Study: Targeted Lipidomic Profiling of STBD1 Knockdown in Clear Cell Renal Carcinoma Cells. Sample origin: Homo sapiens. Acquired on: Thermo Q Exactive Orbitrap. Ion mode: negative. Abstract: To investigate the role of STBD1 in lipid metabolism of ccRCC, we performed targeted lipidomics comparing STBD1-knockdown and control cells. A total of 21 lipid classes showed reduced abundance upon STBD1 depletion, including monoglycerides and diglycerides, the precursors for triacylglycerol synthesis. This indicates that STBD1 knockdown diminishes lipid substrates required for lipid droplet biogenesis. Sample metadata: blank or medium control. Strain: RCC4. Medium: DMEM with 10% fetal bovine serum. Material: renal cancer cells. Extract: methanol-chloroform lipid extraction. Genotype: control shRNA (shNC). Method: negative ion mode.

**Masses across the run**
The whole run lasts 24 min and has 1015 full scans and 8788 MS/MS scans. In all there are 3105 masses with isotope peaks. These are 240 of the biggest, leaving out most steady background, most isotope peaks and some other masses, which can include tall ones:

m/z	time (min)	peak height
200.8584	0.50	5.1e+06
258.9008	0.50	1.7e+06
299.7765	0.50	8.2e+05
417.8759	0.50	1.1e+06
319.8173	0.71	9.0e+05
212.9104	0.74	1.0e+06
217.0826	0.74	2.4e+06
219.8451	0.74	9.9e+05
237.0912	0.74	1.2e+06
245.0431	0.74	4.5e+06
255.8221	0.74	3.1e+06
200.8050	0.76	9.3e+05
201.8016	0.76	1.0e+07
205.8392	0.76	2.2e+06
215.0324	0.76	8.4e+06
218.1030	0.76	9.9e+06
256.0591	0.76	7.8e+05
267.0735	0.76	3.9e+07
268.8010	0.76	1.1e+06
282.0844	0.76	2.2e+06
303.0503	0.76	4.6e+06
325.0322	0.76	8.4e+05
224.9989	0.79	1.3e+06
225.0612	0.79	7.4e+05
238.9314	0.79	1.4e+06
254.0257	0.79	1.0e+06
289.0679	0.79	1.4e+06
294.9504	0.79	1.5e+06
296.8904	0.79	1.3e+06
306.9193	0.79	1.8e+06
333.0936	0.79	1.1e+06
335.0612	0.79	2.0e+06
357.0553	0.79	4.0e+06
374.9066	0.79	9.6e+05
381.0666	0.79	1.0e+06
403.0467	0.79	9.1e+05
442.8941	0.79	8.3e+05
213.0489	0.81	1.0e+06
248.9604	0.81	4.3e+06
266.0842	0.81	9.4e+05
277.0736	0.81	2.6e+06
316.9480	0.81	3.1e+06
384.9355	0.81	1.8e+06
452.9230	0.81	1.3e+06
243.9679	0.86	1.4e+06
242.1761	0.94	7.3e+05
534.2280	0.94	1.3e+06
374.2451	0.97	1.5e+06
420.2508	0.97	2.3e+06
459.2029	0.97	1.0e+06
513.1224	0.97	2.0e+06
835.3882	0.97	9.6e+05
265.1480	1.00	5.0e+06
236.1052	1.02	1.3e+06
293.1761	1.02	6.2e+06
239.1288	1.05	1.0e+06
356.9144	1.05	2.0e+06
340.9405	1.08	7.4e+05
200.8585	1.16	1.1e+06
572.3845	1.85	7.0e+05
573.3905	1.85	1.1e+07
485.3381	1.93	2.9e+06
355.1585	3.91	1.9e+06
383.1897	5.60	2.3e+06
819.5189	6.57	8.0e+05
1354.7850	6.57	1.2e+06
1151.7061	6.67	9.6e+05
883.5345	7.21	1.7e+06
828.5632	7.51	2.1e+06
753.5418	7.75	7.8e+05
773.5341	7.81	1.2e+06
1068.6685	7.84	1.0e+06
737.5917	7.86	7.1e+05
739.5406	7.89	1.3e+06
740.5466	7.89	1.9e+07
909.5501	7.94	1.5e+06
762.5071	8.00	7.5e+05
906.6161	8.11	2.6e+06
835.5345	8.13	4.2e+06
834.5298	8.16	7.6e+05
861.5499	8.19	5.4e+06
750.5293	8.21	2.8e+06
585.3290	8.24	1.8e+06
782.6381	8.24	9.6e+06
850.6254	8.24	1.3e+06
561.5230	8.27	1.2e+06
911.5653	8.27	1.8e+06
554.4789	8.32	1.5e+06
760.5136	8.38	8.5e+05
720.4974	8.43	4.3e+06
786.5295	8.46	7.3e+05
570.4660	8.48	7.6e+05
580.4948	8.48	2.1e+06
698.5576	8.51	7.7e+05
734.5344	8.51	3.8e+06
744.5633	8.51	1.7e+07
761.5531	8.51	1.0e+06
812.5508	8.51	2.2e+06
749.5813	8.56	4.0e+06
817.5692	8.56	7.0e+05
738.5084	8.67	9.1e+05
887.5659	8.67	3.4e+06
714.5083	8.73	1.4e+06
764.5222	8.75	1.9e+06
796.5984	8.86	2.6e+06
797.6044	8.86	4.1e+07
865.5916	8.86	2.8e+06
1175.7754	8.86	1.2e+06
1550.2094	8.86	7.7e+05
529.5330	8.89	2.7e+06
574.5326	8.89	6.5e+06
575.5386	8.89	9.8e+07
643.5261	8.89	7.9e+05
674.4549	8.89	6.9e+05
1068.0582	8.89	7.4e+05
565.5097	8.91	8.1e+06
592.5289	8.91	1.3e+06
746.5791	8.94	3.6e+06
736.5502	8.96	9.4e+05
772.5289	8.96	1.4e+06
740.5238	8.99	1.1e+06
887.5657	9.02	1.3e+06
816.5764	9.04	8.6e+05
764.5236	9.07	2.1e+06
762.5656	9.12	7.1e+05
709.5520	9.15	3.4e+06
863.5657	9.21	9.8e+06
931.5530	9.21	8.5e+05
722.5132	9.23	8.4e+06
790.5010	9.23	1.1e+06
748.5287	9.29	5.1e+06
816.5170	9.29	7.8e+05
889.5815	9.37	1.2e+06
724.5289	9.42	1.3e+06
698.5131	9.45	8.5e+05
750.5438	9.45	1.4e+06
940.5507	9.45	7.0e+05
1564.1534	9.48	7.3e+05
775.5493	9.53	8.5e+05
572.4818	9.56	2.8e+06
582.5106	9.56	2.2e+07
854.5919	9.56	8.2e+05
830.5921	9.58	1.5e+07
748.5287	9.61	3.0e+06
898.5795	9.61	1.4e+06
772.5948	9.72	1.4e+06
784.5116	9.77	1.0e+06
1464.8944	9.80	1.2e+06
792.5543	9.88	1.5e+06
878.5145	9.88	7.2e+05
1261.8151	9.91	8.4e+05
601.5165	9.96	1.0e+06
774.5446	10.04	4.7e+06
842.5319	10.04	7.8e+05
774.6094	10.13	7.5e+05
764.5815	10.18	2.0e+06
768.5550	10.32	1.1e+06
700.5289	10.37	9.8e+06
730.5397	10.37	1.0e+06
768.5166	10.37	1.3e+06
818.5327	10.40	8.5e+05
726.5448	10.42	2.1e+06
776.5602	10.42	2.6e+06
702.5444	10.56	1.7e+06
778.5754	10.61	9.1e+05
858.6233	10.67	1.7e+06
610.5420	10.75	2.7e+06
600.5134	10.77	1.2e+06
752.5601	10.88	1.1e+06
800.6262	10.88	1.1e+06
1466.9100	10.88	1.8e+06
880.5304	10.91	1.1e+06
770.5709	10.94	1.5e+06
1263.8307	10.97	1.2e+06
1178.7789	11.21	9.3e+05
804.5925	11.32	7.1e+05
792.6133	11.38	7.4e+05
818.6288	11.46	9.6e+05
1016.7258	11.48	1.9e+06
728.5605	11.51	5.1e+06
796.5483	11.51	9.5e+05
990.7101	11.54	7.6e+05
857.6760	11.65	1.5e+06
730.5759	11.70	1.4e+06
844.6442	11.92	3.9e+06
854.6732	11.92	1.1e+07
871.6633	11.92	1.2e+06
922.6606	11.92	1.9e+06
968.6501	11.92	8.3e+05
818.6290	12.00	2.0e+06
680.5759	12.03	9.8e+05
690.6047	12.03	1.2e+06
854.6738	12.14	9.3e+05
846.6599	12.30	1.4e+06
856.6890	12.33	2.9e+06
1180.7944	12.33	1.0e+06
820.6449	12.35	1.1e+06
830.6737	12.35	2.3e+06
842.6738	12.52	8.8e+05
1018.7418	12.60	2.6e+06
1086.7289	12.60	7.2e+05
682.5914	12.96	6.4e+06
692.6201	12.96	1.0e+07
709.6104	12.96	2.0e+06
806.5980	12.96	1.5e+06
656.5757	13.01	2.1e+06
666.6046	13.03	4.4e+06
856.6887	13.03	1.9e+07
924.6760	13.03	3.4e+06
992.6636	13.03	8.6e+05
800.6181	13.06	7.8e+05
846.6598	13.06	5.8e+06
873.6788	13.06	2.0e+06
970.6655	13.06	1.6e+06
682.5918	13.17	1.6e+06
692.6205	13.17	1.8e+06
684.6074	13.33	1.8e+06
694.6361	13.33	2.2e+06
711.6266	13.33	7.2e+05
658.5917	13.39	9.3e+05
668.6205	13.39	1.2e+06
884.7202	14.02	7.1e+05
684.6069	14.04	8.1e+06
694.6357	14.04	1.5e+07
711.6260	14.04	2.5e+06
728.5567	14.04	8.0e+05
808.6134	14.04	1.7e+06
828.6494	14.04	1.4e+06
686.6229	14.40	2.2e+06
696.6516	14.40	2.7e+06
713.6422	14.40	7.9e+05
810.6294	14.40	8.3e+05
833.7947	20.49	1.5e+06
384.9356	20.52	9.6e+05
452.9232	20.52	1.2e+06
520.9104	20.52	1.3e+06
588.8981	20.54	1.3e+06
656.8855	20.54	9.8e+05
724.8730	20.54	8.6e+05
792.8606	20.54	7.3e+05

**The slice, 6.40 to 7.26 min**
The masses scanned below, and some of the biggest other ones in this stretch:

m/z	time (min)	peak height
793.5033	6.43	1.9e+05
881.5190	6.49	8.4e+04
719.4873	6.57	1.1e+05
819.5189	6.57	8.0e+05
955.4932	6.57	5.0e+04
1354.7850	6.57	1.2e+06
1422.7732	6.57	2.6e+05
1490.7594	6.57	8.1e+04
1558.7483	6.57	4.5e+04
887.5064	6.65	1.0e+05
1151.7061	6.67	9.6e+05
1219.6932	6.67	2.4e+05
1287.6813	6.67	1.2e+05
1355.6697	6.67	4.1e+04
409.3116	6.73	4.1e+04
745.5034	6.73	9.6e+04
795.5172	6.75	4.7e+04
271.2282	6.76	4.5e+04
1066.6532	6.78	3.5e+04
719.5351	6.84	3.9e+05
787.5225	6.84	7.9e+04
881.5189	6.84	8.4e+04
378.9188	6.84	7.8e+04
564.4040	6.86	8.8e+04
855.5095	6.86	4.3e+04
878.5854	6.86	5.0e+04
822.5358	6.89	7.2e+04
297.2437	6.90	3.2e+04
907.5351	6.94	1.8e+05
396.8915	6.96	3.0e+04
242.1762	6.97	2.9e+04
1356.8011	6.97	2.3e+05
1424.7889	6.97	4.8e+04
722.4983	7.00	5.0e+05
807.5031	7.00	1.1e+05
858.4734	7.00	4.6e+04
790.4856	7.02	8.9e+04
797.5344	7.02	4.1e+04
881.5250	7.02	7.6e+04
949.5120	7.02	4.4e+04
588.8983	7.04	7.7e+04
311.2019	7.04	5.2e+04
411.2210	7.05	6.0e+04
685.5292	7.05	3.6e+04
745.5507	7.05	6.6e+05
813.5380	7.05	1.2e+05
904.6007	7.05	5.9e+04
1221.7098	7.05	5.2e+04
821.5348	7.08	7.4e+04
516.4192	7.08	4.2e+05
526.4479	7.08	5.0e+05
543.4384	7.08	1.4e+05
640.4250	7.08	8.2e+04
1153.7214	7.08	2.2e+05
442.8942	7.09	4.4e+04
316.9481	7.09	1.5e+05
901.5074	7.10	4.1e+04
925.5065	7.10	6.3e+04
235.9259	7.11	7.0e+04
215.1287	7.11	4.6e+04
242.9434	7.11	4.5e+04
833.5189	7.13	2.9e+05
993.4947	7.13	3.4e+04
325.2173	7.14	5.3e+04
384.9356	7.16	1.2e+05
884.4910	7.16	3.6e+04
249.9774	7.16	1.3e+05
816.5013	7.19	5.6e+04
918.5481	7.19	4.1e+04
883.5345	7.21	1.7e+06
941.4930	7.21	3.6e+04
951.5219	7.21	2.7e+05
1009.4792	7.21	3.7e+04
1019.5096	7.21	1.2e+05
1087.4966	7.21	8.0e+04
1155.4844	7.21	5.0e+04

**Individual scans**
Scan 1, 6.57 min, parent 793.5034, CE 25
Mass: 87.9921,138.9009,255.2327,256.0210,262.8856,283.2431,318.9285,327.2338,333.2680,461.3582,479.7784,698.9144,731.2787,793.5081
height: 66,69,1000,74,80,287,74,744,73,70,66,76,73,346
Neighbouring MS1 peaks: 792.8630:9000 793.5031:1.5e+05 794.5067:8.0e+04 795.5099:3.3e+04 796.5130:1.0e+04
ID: Tentative composition C44H74O10P-.

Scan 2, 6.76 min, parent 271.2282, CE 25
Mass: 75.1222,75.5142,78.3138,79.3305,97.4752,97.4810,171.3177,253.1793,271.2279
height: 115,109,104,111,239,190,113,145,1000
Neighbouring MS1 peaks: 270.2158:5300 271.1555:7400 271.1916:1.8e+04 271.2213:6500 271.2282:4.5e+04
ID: Tentative composition C16H31O3-. This scan alone may not settle the call.

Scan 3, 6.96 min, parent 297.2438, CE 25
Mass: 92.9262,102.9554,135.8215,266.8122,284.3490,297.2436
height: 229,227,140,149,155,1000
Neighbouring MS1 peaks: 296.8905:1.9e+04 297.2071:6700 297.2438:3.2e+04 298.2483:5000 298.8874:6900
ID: Tentative composition C18H33O3-.

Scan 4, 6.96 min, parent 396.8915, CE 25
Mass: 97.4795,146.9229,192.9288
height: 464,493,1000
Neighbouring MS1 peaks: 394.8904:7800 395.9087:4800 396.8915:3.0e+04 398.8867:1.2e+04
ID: Likely inorganic or metal-containing ion. This scan alone may not settle the call. Confidence 0.78.

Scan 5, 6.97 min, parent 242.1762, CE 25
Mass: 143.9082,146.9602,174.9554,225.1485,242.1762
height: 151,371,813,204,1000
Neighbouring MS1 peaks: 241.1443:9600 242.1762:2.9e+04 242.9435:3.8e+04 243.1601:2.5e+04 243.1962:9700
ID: Tentative composition C13H24NO3-. The call may need more than this one scan. Much of the strong signal is not assigned to this ion.

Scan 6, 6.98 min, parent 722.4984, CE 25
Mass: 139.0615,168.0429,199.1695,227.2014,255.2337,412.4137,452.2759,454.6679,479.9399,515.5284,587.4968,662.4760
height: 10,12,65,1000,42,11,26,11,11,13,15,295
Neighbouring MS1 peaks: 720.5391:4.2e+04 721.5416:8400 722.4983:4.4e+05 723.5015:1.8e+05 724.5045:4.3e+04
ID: Fragment formulas: 662.4760 C35H69NO8P-, 255.2337 C16H31O2-, 227.2014 C14H27O2-, 199.1695 C12H23O2-. Level 3: PC 14:0_14:0 | C36H72NO8P | [M+HCOO]-.

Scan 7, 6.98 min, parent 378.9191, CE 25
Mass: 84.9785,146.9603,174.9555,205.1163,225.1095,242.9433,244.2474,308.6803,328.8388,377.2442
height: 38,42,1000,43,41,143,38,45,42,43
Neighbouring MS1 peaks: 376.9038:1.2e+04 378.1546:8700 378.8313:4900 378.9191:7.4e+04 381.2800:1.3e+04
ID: Likely inorganic or metal-containing ion. Confidence 0.80.

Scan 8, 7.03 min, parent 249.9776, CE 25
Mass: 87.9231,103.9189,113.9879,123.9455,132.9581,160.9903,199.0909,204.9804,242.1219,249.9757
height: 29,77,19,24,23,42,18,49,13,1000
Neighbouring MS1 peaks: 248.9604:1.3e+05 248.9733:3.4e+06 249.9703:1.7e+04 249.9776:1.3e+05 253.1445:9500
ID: Likely inorganic or metal-containing ion. Confidence 0.80.

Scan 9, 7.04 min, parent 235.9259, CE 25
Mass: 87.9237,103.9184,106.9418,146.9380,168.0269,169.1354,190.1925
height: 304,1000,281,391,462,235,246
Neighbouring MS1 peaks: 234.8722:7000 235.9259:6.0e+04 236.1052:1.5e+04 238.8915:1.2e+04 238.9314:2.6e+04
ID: Likely inorganic or metal-containing ion. Confidence 0.80.

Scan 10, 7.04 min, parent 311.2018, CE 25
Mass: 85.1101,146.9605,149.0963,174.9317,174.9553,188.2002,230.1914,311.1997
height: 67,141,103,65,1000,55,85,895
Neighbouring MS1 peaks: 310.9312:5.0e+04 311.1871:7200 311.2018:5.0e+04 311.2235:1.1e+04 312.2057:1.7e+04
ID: Tentative composition C21H27O2-. Much of the strong signal is not assigned to this ion. The spectrum may be mixed.

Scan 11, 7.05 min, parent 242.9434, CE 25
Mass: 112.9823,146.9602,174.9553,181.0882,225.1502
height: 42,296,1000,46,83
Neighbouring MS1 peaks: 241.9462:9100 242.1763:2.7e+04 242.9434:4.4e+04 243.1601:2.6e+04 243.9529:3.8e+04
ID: Likely inorganic or metal-containing ion. This scan alone may not settle the call. Confidence 0.78.

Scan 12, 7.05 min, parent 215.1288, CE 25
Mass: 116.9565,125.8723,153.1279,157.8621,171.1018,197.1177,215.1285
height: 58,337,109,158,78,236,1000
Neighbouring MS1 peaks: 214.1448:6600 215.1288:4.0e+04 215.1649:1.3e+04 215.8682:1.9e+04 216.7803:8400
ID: Fragments: 197.1177 C11H17O3-, 171.1018 C9H15O3-, 153.1279 C10H17O-. Likely formula C11H20O4 ([M-H]-, ion C11H19O4-).

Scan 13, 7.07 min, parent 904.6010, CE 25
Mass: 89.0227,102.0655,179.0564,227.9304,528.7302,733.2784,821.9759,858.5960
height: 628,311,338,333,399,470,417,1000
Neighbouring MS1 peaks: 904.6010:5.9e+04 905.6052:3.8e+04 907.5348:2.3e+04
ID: Peaks explained: 858.5960 C46H84NO13-, 179.0564 C6H11O6-. Tentative composition C47H86NO15-. Much of the strong signal is not assigned to this ion.

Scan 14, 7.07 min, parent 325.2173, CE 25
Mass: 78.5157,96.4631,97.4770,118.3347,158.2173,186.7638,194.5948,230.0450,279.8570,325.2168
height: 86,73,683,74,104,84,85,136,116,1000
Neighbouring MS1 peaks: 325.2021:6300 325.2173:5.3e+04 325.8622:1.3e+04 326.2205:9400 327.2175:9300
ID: Tentative composition C22H29O2-. This scan alone may not settle the call. Much of the strong signal is not assigned to this ion.

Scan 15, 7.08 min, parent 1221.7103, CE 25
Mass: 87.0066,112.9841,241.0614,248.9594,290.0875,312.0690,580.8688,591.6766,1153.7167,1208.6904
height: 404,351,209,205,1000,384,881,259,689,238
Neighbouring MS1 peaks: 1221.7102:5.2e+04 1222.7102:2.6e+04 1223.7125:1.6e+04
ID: Tentative composition C58H106N2NaO23-. This ion alone may not settle the call. Confidence 0.67.

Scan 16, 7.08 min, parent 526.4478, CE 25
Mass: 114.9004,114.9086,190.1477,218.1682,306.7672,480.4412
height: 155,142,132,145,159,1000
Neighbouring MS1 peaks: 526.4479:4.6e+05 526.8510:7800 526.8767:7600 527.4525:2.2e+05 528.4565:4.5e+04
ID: Tentative composition C31H60NO5-. Confidence 0.72.

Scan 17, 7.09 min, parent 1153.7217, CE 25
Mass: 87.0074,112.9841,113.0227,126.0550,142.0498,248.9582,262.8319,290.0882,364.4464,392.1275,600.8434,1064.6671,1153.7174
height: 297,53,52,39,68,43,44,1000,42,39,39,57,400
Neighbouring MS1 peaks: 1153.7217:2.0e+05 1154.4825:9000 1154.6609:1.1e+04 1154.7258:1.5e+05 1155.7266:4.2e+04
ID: Likely formula C57H106N2O21 ([M-H]-, ion C57H105N2O21-). Confidence 0.82.
Possible structures for C57H106N2O21 [M-H]- (probability):
GM3 d18:0/16:0, CCCCCCCCCCCCCCCC(=O)NC(COC1OC(CO)C(OC2OC(CO)C(O)C(OC3(C(=O)O)CC(O)C(NC(C)=O)C(C(O)C(O)CO)O3)C2O)C(O)C1O)C(O)CCCCCCCCCCCCCCC: 0.26
GM3 d20:0/14:0, CCCCCCCCCCCCCCCCCC(O)C(COC1OC(CO)C(OC2OC(CO)C(O)C(OC3(C(=O)O)CC(O)C(NC(C)=O)C(C(O)C(O)CO)O3)C2O)C(O)C1O)NC(=O)CCCCCCCCCCCCC: 0.16
CCCCCCCCCCCCCCCCCCC(=O)NC(COC1OC(CO)C(OC2OC(CO)C(O)C(OC3(C(=O)O)CC(O)C(NC(C)=O)C(C(O)C(O)CO)O3)C2O)C(O)C1O)C(O)CCCCCCCCCCCC: 0.05
not listed: 0.53

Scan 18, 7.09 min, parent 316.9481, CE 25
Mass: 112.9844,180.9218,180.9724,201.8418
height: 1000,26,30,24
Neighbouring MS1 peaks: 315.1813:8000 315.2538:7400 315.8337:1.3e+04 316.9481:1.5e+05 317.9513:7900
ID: Reads as salt cluster ion (C5H5O10Na4-). Confidence 0.91.

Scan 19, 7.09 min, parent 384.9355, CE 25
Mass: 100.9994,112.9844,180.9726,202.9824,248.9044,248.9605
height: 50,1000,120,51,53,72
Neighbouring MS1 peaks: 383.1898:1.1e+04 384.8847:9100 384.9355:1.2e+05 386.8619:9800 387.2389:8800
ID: Reads as salt cluster ion (C6O6F9Na2-). Confidence 0.96.

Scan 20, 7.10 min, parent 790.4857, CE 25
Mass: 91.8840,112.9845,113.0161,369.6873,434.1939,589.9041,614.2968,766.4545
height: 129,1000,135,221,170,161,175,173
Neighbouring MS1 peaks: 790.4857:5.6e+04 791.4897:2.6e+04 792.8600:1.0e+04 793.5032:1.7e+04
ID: Appears at about the same time as scan 6, and together they fit one molecule, C36H72NO8P, as [M+HCOO]- there and [M+HCOO+HCOONa]- here. The ion is then C38H74NNaO12P-.

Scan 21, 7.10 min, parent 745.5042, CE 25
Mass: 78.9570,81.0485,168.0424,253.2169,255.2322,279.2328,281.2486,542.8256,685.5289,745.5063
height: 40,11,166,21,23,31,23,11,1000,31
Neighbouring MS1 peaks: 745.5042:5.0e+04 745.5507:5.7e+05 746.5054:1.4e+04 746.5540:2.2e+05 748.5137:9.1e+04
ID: Ion formula C40H74O10P-; adduct and structure open. This scan alone may not settle the call. The spectrum may be mixed.

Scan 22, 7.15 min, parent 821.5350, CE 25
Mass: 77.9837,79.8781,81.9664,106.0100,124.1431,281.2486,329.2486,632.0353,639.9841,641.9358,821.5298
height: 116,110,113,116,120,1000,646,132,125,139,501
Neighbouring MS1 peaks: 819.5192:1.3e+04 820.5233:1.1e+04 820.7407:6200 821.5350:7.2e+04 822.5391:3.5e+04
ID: Assigned ions: 329.2486 C22H33O2-, 281.2486 C18H33O2-. Tentative composition C46H78O10P-.

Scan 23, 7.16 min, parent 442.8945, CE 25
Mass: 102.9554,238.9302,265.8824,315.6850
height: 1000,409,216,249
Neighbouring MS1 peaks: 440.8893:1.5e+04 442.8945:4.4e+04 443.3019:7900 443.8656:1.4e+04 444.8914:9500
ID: Likely inorganic or metal-containing ion. Confidence 0.65.

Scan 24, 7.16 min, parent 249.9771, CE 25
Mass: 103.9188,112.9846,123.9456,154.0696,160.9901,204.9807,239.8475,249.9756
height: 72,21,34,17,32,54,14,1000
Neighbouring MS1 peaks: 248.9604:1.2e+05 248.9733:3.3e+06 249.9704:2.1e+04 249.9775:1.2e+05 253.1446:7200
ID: Likely inorganic or metal-containing ion. Confidence 0.80.

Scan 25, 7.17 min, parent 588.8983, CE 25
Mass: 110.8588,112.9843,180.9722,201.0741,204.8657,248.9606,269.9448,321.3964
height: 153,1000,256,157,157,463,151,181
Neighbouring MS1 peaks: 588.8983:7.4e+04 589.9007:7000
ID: Likely inorganic or metal-containing ion. Confidence 0.80.

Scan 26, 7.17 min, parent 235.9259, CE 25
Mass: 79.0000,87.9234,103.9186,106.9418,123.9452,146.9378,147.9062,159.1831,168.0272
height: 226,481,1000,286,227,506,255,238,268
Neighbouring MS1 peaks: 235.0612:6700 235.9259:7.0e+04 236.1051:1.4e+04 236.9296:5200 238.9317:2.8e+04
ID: Likely inorganic or metal-containing ion. Confidence 0.80.

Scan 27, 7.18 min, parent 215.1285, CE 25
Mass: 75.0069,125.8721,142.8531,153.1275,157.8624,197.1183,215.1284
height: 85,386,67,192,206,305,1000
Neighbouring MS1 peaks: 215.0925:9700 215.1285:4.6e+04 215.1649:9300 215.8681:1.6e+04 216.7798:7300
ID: Likely formula C11H20O4 ([M-H]-, ion C11H19O4-).

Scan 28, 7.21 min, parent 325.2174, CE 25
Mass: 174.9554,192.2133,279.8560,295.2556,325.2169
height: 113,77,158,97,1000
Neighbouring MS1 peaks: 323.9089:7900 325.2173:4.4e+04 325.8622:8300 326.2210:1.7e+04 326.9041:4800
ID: Tentative composition C22H29O2-.

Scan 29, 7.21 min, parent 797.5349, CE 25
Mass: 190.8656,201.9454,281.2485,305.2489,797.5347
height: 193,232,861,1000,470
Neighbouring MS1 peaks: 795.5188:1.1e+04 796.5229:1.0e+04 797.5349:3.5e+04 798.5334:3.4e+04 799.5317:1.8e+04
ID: Likely formula C44H79O10P ([M-H]-, ion C44H78O10P-). Confidence 0.86. Class: Glycerophospholipids.

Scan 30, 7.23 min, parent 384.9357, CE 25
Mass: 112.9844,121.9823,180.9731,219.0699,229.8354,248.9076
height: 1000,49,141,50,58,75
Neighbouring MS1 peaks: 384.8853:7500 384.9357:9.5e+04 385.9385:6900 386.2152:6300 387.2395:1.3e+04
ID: Reads as salt cluster ion (C6O6F9Na2-). Confidence 0.94.

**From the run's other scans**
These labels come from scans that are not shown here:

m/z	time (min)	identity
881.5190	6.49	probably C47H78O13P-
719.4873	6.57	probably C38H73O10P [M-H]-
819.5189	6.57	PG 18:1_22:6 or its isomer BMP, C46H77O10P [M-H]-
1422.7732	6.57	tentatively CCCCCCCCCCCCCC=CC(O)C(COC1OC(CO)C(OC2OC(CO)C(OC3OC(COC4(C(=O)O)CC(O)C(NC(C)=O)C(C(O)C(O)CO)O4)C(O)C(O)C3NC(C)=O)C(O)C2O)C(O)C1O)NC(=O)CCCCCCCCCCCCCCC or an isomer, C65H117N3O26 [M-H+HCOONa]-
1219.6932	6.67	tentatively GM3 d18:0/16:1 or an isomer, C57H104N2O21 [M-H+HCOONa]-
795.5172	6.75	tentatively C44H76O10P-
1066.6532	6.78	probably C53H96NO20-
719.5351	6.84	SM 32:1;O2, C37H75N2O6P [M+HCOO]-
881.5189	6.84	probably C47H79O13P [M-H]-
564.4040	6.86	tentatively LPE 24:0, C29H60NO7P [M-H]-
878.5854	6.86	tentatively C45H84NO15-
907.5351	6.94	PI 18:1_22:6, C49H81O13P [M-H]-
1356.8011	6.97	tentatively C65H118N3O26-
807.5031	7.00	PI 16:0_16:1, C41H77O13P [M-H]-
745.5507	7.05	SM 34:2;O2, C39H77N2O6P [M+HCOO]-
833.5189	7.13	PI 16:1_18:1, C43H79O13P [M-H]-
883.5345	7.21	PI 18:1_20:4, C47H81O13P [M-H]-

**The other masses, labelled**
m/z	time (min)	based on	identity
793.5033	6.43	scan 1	tentatively C44H74O10P-
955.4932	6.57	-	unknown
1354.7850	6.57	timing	probably [M-H]- of the molecule that gives 1422.7732 (C65H117N3O26)
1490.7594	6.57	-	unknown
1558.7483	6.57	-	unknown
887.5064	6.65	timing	probably [M-H+HCOONa]- of the molecule that gives 819.5189 (PG 18:1_22:6 or its isomer BMP)
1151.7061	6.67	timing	probably [M-H]- of the molecule that gives 1219.6932 (tentatively GM3 d18:0/16:1 or an isomer)
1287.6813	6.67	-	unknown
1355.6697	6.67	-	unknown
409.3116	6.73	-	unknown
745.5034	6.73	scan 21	probably C40H74O10P- (the spectrum may be mixed)
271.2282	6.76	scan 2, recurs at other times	tentatively C16H31O3- (perhaps background, or a peak's tail)
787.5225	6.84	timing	probably [M+HCOO+HCOONa]- of the molecule that gives 719.5351 (SM 32:1;O2)
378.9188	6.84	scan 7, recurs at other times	probably an inorganic or metal-containing ion (perhaps background, or a peak's tail)
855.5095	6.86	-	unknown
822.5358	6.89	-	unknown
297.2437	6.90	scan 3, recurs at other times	tentatively C18H33O3- (perhaps background, or a peak's tail)
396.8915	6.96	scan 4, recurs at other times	probably an inorganic or metal-containing ion (perhaps background, or a peak's tail)
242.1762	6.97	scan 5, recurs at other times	tentatively C13H24NO3- (the spectrum may be mixed) (perhaps background, or a peak's tail)
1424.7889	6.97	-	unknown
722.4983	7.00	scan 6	PC 14:0_14:0, C36H72NO8P [M+HCOO]-
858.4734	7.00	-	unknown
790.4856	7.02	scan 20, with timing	probably [M+HCOO+HCOONa]- of the molecule that gives 722.4983 (PC 14:0_14:0)
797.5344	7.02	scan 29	probably C44H79O10P [M-H]-
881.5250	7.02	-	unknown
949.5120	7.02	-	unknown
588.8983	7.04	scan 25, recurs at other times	probably an inorganic or metal-containing ion (perhaps background, or a peak's tail)
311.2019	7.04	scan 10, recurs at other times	tentatively C21H27O2- (the spectrum may be mixed) (perhaps background, or a peak's tail)
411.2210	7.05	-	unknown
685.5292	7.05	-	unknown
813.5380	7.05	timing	probably [M+HCOO+HCOONa]- of the molecule that gives 745.5507 (SM 34:2;O2)
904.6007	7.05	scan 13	tentatively C47H86NO15- (the spectrum may be mixed)
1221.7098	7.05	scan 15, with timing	probably [M-H+HCOONa]- of the molecule that gives 1153.7214 (C57H106N2O21)
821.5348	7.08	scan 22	tentatively C46H78O10P-
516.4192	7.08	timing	probably [M+Cl]- of the molecule that gives 526.4479 (tentatively C30H59NO3)
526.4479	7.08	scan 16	tentatively C31H60NO5-, which with 516.4192 and 543.4384 fits [M+HCOO]- of C30H59NO3
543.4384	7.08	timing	probably [M+NO3]- of the molecule that gives 526.4479 (tentatively C30H59NO3)
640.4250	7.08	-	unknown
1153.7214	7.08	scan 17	probably C57H106N2O21 [M-H]-
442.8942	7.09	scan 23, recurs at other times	probably an inorganic or metal-containing ion (perhaps background, or a peak's tail)
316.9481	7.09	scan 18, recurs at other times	probably a salt cluster ion (perhaps background, or a peak's tail)
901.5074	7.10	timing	probably [M-H+HCOONa]- of the molecule that gives 833.5189 (PI 16:1_18:1)
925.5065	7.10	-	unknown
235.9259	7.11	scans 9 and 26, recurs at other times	probably an inorganic or metal-containing ion (perhaps background, or a peak's tail)
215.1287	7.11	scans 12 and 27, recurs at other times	probably C11H20O4 [M-H]- (perhaps background, or a peak's tail)
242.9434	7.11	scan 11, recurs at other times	probably an inorganic or metal-containing ion (perhaps background, or a peak's tail)
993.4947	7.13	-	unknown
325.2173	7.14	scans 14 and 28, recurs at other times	tentatively C22H29O2- (the spectrum may be mixed) (perhaps background, or a peak's tail)
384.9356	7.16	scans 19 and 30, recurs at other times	probably a salt cluster ion (perhaps background, or a peak's tail)
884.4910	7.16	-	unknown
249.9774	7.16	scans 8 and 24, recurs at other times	probably an inorganic or metal-containing ion (perhaps background, or a peak's tail)
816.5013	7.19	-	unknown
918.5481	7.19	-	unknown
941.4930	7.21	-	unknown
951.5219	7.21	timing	probably [M-H+HCOONa]- of the molecule that gives 883.5345 (PI 18:1_20:4)
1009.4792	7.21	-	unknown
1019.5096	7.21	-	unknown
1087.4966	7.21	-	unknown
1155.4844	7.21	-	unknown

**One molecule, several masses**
- At 6.57 min, 2 masses probably come from one molecule, PG 18:1_22:6 or its isomer BMP (C46H77O10P): 819.5189 [M-H]- and 887.5064 [M-H+HCOONa]-.
- At 6.57 min, 2 masses probably come from one molecule, tentatively CCCCCCCCCCCCCC=CC(O)C(COC1OC(CO)C(OC2OC(CO)C(OC3OC(COC4(C(=O)O)CC(O)C(NC(C)=O)C(C(O)C(O)CO)O4)C(O)C(O)C3NC(C)=O)C(O)C2O)C(O)C1O)NC(=O)CCCCCCCCCCCCCCC or an isomer (C65H117N3O26): 1422.7732 [M-H+HCOONa]- and 1354.7850 [M-H]-.
- At 6.67 min, 2 masses probably come from one molecule, tentatively GM3 d18:0/16:1 or an isomer (C57H104N2O21): 1219.6932 [M-H+HCOONa]- and 1151.7061 [M-H]-.
- At 6.84 min, 2 masses probably come from one molecule, SM 32:1;O2 (C37H75N2O6P): 719.5351 [M+HCOO]- and 787.5225 [M+HCOO+HCOONa]-.
- At 7.00 min, 2 masses probably come from one molecule, PC 14:0_14:0 (C36H72NO8P): 722.4983 [M+HCOO]- and 790.4856 [M+HCOO+HCOONa]-.
- At 7.05 min, 2 masses probably come from one molecule, SM 34:2;O2 (C39H77N2O6P): 745.5507 [M+HCOO]- and 813.5380 [M+HCOO+HCOONa]-.
- At 7.08 min, 2 masses probably come from one molecule, C57H106N2O21: 1153.7214 [M-H]- and 1221.7098 [M-H+HCOONa]-.
- At 7.08 min, 3 masses probably come from one molecule, C30H59NO3: 526.4479 [M+HCOO]-, 516.4192 [M+Cl]- and 543.4384 [M+NO3]-.
- At 7.13 min, 2 masses probably come from one molecule, PI 16:1_18:1 (C43H79O13P): 833.5189 [M-H]- and 901.5074 [M-H+HCOONa]-.
- At 7.21 min, 2 masses probably come from one molecule, PI 18:1_20:4 (C47H81O13P): 883.5345 [M-H]- and 951.5219 [M-H+HCOONa]-.